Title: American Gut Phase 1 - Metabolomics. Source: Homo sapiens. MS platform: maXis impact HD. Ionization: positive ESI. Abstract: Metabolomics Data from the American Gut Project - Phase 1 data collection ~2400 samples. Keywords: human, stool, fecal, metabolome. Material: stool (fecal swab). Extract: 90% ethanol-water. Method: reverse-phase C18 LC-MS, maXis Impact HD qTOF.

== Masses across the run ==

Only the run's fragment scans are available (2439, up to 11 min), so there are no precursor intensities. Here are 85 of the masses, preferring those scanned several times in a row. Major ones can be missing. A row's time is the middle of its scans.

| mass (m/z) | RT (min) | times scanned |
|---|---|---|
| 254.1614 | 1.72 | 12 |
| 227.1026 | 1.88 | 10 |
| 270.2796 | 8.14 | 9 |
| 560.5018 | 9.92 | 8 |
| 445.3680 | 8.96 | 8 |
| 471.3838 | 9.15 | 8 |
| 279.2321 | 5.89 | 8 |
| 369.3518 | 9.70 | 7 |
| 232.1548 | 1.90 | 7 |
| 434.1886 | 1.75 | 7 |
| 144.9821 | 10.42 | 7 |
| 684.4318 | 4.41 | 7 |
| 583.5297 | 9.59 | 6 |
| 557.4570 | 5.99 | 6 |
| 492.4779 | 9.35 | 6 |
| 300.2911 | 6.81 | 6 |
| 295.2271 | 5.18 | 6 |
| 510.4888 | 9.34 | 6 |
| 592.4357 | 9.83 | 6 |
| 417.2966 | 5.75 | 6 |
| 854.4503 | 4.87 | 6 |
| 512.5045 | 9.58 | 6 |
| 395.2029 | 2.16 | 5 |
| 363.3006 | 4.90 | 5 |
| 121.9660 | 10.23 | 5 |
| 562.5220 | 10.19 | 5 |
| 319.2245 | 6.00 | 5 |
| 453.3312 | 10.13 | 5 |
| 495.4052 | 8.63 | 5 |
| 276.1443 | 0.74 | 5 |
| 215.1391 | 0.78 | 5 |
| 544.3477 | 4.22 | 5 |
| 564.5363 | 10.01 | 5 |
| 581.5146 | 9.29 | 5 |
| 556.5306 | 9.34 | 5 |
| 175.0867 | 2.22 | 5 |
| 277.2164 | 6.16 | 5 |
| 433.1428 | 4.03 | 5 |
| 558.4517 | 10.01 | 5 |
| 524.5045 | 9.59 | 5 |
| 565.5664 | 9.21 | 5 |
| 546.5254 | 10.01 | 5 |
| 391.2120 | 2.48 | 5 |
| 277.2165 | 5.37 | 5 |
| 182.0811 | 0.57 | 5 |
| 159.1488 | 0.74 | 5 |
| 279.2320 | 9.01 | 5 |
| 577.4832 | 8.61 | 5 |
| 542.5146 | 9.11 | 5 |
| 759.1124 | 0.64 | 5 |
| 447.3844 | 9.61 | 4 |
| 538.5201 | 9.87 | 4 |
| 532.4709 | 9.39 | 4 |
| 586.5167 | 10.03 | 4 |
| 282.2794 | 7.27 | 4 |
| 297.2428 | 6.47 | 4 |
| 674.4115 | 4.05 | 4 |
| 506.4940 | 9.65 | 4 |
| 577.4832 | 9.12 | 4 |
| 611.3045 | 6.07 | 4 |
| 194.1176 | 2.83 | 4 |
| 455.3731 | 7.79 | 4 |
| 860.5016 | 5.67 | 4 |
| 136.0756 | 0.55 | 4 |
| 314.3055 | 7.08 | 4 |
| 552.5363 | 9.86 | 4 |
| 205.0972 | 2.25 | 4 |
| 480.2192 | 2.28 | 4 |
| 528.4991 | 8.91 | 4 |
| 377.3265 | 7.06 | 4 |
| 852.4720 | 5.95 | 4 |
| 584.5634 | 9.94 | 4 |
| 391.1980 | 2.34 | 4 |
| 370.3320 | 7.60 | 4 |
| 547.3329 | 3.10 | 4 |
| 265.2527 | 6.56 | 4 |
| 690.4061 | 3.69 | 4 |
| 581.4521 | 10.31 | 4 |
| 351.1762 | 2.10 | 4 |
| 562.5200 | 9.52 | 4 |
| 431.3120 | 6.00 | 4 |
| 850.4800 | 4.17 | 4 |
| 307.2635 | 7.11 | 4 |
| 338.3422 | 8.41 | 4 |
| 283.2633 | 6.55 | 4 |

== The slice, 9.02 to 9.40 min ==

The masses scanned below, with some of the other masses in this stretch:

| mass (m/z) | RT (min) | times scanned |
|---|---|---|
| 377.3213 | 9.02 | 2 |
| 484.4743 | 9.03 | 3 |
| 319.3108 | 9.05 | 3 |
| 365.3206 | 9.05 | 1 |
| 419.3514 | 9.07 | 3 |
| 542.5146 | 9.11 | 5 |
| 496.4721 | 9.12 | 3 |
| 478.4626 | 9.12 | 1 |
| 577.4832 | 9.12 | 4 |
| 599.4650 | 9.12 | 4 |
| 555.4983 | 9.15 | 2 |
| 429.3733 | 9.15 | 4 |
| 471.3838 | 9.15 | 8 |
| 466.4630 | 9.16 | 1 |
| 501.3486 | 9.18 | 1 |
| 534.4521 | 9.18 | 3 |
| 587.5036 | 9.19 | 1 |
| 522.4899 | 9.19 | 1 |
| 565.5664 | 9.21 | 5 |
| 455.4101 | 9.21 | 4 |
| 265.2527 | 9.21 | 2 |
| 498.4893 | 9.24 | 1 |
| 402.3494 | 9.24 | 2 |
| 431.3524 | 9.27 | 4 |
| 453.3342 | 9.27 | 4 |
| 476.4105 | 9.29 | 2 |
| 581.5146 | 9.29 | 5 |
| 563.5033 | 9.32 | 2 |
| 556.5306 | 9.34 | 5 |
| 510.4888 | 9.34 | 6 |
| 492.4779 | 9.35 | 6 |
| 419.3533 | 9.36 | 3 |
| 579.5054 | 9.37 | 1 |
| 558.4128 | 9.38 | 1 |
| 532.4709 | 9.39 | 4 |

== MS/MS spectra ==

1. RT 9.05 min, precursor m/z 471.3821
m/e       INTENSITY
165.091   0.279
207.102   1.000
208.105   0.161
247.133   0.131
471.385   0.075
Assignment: The ion is C31H51O3+. Confidence 1.00. Class: Prenol lipids.
Peak formulas, by exact mass:
  165.091 = C10H13O2+
  207.102 = C12H15O3+
  247.133 = C15H19O3+
  471.385 = precursor

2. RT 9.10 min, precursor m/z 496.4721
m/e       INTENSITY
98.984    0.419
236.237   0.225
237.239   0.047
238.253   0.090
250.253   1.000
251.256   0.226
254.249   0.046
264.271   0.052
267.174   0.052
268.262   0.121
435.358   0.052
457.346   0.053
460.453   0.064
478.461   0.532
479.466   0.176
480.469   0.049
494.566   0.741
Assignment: Likely formula C31H61NO3 ([M+H]+, ion C31H62NO3+). Confidence 0.96. Class: Sphingolipids.
Peak formulas, by exact mass:
  236.237 = C16H30N+
  238.253 = C16H32N+
  250.253 = C17H32N+
  478.461 = C31H60NO2+

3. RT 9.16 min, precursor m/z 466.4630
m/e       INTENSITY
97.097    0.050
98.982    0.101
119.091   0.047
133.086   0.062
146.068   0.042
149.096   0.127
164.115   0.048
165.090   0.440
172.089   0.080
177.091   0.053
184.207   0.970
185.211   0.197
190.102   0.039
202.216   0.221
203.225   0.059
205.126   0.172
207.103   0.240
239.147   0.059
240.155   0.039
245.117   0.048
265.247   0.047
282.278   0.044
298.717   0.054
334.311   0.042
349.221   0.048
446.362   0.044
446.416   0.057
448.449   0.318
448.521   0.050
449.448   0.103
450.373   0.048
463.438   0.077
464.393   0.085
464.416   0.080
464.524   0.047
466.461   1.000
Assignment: Small ions: 149.096 C10H13O+, 133.086 C6H13O3+.

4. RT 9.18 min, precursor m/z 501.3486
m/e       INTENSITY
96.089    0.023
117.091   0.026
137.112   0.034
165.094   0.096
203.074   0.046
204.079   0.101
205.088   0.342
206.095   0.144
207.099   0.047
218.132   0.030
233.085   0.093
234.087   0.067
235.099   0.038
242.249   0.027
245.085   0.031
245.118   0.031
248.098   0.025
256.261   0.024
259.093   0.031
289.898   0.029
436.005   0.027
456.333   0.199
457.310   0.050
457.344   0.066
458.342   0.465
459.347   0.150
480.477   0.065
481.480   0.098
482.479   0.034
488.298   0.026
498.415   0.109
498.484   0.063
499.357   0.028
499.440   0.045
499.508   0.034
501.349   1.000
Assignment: Precursor loses HNCO to 458.342. Small ions: 117.091 C6H13O2+.

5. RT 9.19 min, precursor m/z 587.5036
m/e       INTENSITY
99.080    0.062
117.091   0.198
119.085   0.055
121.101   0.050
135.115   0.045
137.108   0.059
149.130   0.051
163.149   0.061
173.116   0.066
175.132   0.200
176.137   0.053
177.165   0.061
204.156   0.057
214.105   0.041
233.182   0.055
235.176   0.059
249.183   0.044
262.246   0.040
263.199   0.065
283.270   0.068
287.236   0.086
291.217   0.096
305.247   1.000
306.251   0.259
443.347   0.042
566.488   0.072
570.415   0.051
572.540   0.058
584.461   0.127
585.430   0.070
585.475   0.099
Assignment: The ion is C38H67O4+. Confidence 0.94.
Peak formulas, by exact mass:
  99.080 = C6H11O+
  117.091 = C6H13O2+
  119.085 = C9H11+
  121.101 = C9H13+
  163.149 = C12H19+
  173.116 = C9H17O3+
  175.132 = C9H19O3+
  263.199 = C17H27O2+
  287.236 = C20H31O+
  305.247 = C20H33O2+

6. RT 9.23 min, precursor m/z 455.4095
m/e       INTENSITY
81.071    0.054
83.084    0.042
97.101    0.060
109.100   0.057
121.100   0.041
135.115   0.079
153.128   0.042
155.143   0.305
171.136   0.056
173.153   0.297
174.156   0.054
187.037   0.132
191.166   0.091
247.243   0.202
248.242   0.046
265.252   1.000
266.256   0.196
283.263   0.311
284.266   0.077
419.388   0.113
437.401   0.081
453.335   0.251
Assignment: Ion formula probably C28H55O4+. Confidence 0.89. Class: Fatty Acyls. A better scan would help confirm this.
Peak formulas, by exact mass:
  83.084 = C6H11+
  97.101 = C7H13+
  109.100 = C8H13+
  121.100 = C9H13+
  153.128 = C10H17O+
  155.143 = C10H19O+
  173.153 = C10H21O2+
  265.252 = C18H33O+
  283.263 = C18H35O2+
  419.388 = C28H51O2+
Chance of each structure for C28H54O4 [M+H]+:
  12-decanoyloxyoctadecanoic acid, CCCCCCCCCC(=O)OC(CCCCCC)CCCCCCCCCCC(=O)O 0.11
  FAHFA 28:0, CCCCCCCCCC(=O)OC(CCCCCCCCC)CCCCCCCC(=O)O 0.09
  2-hexadecanoyloxydodecanoic acid, CCCCCCCCCCCCCCCC(=O)OC(CCCCCCCCCC)C(=O)O 0.09
  3-tetradecanoyloxytetradecanoic acid, CCCCCCCCCCCCCC(=O)OC(CCCCCCCCCCC)CC(=O)O 0.03
  none of these 0.68

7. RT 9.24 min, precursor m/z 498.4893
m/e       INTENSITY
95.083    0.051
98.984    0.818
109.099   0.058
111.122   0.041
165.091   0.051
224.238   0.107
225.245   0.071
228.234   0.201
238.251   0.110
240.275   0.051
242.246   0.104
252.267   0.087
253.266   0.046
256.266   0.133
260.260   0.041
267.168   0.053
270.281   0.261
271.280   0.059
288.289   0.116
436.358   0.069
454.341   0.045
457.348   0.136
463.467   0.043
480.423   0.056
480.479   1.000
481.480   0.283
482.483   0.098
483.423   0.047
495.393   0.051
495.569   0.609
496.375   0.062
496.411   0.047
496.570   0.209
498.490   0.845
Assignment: The ion is C31H64NO3+. A better scan would help confirm this.

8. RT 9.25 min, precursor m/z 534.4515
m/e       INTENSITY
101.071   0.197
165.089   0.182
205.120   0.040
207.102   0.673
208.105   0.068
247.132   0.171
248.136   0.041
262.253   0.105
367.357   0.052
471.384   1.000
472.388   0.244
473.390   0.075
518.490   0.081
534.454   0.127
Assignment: Ion formula probably C33H60NO4+. Confidence 0.73.
Peak formulas, by exact mass:
  207.102 = C12H15O3+
  247.132 = C15H19O3+
  262.253 = C18H32N+
  367.357 = C24H47O2+
  471.384 = C31H51O3+
  534.454 = precursor

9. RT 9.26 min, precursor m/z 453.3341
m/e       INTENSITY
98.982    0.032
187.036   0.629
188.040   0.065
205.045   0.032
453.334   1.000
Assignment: Ion formula probably C28H46NaO3+. Confidence 0.58.
Peak formulas, by exact mass:
  187.036 = C9H8NaO3+
  453.334 = precursor
Chance of each structure for C28H46O3 [M+Na]+:
  Cc1c(O)cc2c(c1C=O)OC(C)(CCCC(C)CCCC(C)CCCC(C)C)CC2 0.11
  Cc1cc(O)c(C=O)c2c1OC(C)(CCCC(C)CCCC(C)CCCC(C)C)CC2 0.10
  CC(=O)c1c(O)ccc2c1OC(C)(CCCC(C)CCCC(C)CCCC(C)C)CC2 0.06
  CC(=O)c1cc2c(cc1O)OC(C)(CCCC(C)CCCC(C)CCCC(C)C)CC2 0.04
  none of these 0.69

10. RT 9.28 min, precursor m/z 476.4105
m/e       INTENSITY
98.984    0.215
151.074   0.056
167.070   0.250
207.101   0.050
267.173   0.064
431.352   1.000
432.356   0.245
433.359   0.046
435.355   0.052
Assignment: Ion formula probably C30H54NO3+. A better scan would help confirm this. Confidence 0.76.
Peak formulas, by exact mass:
  151.074 = C9H11O2+
  167.070 = C9H11O3+
  207.101 = C12H15O3+
  431.352 = C28H47O3+

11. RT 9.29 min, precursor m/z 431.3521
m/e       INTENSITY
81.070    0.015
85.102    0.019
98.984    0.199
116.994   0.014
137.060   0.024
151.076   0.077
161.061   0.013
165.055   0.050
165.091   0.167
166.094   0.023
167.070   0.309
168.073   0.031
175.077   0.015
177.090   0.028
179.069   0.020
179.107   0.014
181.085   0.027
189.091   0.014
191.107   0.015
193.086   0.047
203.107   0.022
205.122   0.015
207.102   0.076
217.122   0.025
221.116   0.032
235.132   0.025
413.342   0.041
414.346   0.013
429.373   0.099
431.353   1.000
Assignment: Ion formula probably C28H47O3+. A better scan would help confirm this. Confidence 0.76.
Peak formulas, by exact mass:
  81.070 = C6H9+
  137.060 = C8H9O2+
  151.076 = C9H11O2+
  165.055 = C9H9O3+
  165.091 = C10H13O2+
  167.070 = C9H11O3+
  177.090 = C11H13O2+
  179.069 = C10H11O3+
  181.085 = C10H13O3+
  189.091 = C12H13O2+
  191.107 = C12H15O2+
  193.086 = C11H13O3+
  203.107 = C13H15O2+
  205.122 = C13H17O2+
  207.102 = C12H15O3+
  217.122 = C14H17O2+
  221.116 = C13H17O3+
  235.132 = C14H19O3+
  431.353 = precursor

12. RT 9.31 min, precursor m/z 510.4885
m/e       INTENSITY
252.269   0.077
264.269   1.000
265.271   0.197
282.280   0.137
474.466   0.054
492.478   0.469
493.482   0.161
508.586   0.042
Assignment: The fragments point to ceramide: Cer 18:1;O2/14:0, C32H63NO3, [M+H]+.
Peak formulas, by exact mass:
  252.269 = C17H34N+
  264.269 = C18H34N+
  282.280 = C18H36NO+
  474.466 = C32H60NO+
  492.478 = C32H62NO2+

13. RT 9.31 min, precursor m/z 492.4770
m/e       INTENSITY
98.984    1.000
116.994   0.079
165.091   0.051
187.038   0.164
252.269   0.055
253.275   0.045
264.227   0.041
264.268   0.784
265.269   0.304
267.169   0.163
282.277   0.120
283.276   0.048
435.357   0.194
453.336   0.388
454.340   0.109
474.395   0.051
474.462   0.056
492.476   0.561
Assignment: Appears at about the same time as scan 12, and together they fit one molecule, C32H63NO3, as [M+H]+ there and [M+H-H2O]+ here. So this ion is probably C32H62NO2+.

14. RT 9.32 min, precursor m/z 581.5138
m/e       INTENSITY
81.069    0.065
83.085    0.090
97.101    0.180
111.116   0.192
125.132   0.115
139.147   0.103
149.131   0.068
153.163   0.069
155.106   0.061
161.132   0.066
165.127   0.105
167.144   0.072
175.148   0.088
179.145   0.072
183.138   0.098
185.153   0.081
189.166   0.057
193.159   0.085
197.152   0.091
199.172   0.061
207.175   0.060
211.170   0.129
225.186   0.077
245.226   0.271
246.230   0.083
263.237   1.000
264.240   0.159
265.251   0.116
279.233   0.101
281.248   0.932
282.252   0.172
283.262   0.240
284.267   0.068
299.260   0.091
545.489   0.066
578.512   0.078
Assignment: Tentatively 12-[(Z,12R)-12-hydroxyoctadec-9-enoyl]oxyoctadecanoic acid, CCCCCCC(O)CC=CCCCCCCCC(=O)OC(CCCCCC)CCCCCCCCCCC(=O)O or a related isomer (C36H68O5, [M+H]+). Confidence 0.52. Class: Fatty Acyls.
Peak formulas, by exact mass:
  81.069 = C6H9+
  83.085 = C6H11+
  97.101 = C7H13+
  111.116 = C8H15+
  125.132 = C9H17+
  139.147 = C10H19+
  149.131 = C11H17+
  153.163 = C11H21+
  155.106 = C9H15O2+
  161.132 = C12H17+
  165.127 = C11H17O+
  175.148 = C13H19+
  183.138 = C11H19O2+
  185.153 = C11H21O2+
  193.159 = C13H21O+
  197.152 = C12H21O2+
  245.226 = C18H29+
  263.237 = C18H31O+
  265.251 = C18H33O+
  281.248 = C18H33O2+
  283.262 = C18H35O2+
Chance of each structure for C36H68O5 [M+H]+:
  12-[(Z,12R)-12-hydroxyoctadec-9-enoyl]oxyoctadecanoic acid, CCCCCCC(O)CC=CCCCCCCCC(=O)OC(CCCCCC)CCCCCCCCCCC(=O)O 0.24
  none of these 0.76

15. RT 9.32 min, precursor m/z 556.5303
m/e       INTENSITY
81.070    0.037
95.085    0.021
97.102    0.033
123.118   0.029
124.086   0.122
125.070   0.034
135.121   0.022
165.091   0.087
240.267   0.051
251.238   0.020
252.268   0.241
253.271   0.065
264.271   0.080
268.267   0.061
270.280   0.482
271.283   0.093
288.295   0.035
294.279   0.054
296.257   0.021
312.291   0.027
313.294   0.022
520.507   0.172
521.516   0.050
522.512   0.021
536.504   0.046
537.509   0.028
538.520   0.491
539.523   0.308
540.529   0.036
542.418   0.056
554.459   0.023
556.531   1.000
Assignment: The ion is C34H70NO4+. A better scan would help confirm this.

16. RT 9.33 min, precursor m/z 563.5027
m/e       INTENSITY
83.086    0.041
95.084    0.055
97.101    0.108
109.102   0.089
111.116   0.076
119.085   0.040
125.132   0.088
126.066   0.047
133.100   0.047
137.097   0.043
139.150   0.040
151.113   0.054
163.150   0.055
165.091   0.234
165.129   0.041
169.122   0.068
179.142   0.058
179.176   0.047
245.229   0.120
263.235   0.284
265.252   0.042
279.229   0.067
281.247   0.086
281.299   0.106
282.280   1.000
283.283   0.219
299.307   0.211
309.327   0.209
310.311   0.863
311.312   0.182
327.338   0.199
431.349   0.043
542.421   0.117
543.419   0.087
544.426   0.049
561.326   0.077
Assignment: Ion formula probably C36H67O4+. This ion alone may not settle the call. Much of the strong signal is not assigned to this ion.

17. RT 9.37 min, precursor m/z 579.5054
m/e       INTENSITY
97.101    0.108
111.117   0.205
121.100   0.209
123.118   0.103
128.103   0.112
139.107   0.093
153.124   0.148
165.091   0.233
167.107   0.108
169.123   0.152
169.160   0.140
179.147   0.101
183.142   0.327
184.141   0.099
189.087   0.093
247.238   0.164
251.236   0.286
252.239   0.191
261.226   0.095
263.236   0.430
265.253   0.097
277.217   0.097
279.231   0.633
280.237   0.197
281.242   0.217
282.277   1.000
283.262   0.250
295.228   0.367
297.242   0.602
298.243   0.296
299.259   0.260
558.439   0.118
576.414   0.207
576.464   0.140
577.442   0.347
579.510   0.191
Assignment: Small ions: 165.091 C10H13O2+, 111.117 C8H15+, 97.101 C7H13+.

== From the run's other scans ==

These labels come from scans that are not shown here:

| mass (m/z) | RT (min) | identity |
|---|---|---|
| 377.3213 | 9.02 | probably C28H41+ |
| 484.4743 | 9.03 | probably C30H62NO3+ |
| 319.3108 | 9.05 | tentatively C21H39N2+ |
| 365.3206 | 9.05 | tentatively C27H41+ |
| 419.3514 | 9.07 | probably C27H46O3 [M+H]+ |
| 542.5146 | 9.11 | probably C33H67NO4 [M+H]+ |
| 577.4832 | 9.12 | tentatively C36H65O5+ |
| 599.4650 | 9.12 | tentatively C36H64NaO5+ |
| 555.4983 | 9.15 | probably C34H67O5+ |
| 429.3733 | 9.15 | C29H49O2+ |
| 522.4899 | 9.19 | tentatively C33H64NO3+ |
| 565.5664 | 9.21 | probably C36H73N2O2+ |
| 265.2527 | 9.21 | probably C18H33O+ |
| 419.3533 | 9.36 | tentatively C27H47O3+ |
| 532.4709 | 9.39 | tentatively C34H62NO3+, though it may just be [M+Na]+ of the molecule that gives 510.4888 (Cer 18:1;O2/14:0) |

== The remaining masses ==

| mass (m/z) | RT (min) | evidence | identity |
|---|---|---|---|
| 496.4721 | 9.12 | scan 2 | probably C31H61NO3 [M+H]+ |
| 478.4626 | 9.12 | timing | probably [M+H-H2O]+ of the molecule that gives 496.4721 (C31H61NO3) |
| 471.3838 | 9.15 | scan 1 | C31H51O3+ |
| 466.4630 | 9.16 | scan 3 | unknown |
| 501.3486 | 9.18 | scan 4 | unknown |
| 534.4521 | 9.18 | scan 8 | tentatively C33H60NO4+ |
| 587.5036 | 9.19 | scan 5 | C38H67O4+ |
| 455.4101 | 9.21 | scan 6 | tentatively C28H55O4+ |
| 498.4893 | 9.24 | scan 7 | probably C31H64NO3+ |
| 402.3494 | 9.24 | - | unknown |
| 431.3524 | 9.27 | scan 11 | tentatively C28H47O3+ |
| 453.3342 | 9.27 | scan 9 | tentatively C28H46NaO3+ |
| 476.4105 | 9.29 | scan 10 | tentatively C30H54NO3+ |
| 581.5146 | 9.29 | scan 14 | tentatively 12-[(Z,12R)-12-hydroxyoctadec-9-enoyl]oxyoctadecanoic acid or an isomer, C36H68O5 [M+H]+ |
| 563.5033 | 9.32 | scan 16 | tentatively C36H67O4+ (the spectrum may be mixed) |
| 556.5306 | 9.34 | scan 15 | probably C34H70NO4+ |
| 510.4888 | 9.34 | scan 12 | Cer 18:1;O2/14:0, C32H63NO3 [M+H]+ |
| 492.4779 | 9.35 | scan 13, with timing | probably [M+H-H2O]+ of the molecule that gives 510.4888 (Cer 18:1;O2/14:0) |
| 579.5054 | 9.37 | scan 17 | unknown |
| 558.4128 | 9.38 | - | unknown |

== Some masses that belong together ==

- At 9.12 min, 2 masses probably come from one molecule, C31H61NO3: 496.4721 [M+H]+ and 478.4626 [M+H-H2O]+.
- At 9.34 min, 2 masses probably come from one molecule, Cer 18:1;O2/14:0 (C32H63NO3): 510.4888 [M+H]+ and 492.4779 [M+H-H2O]+.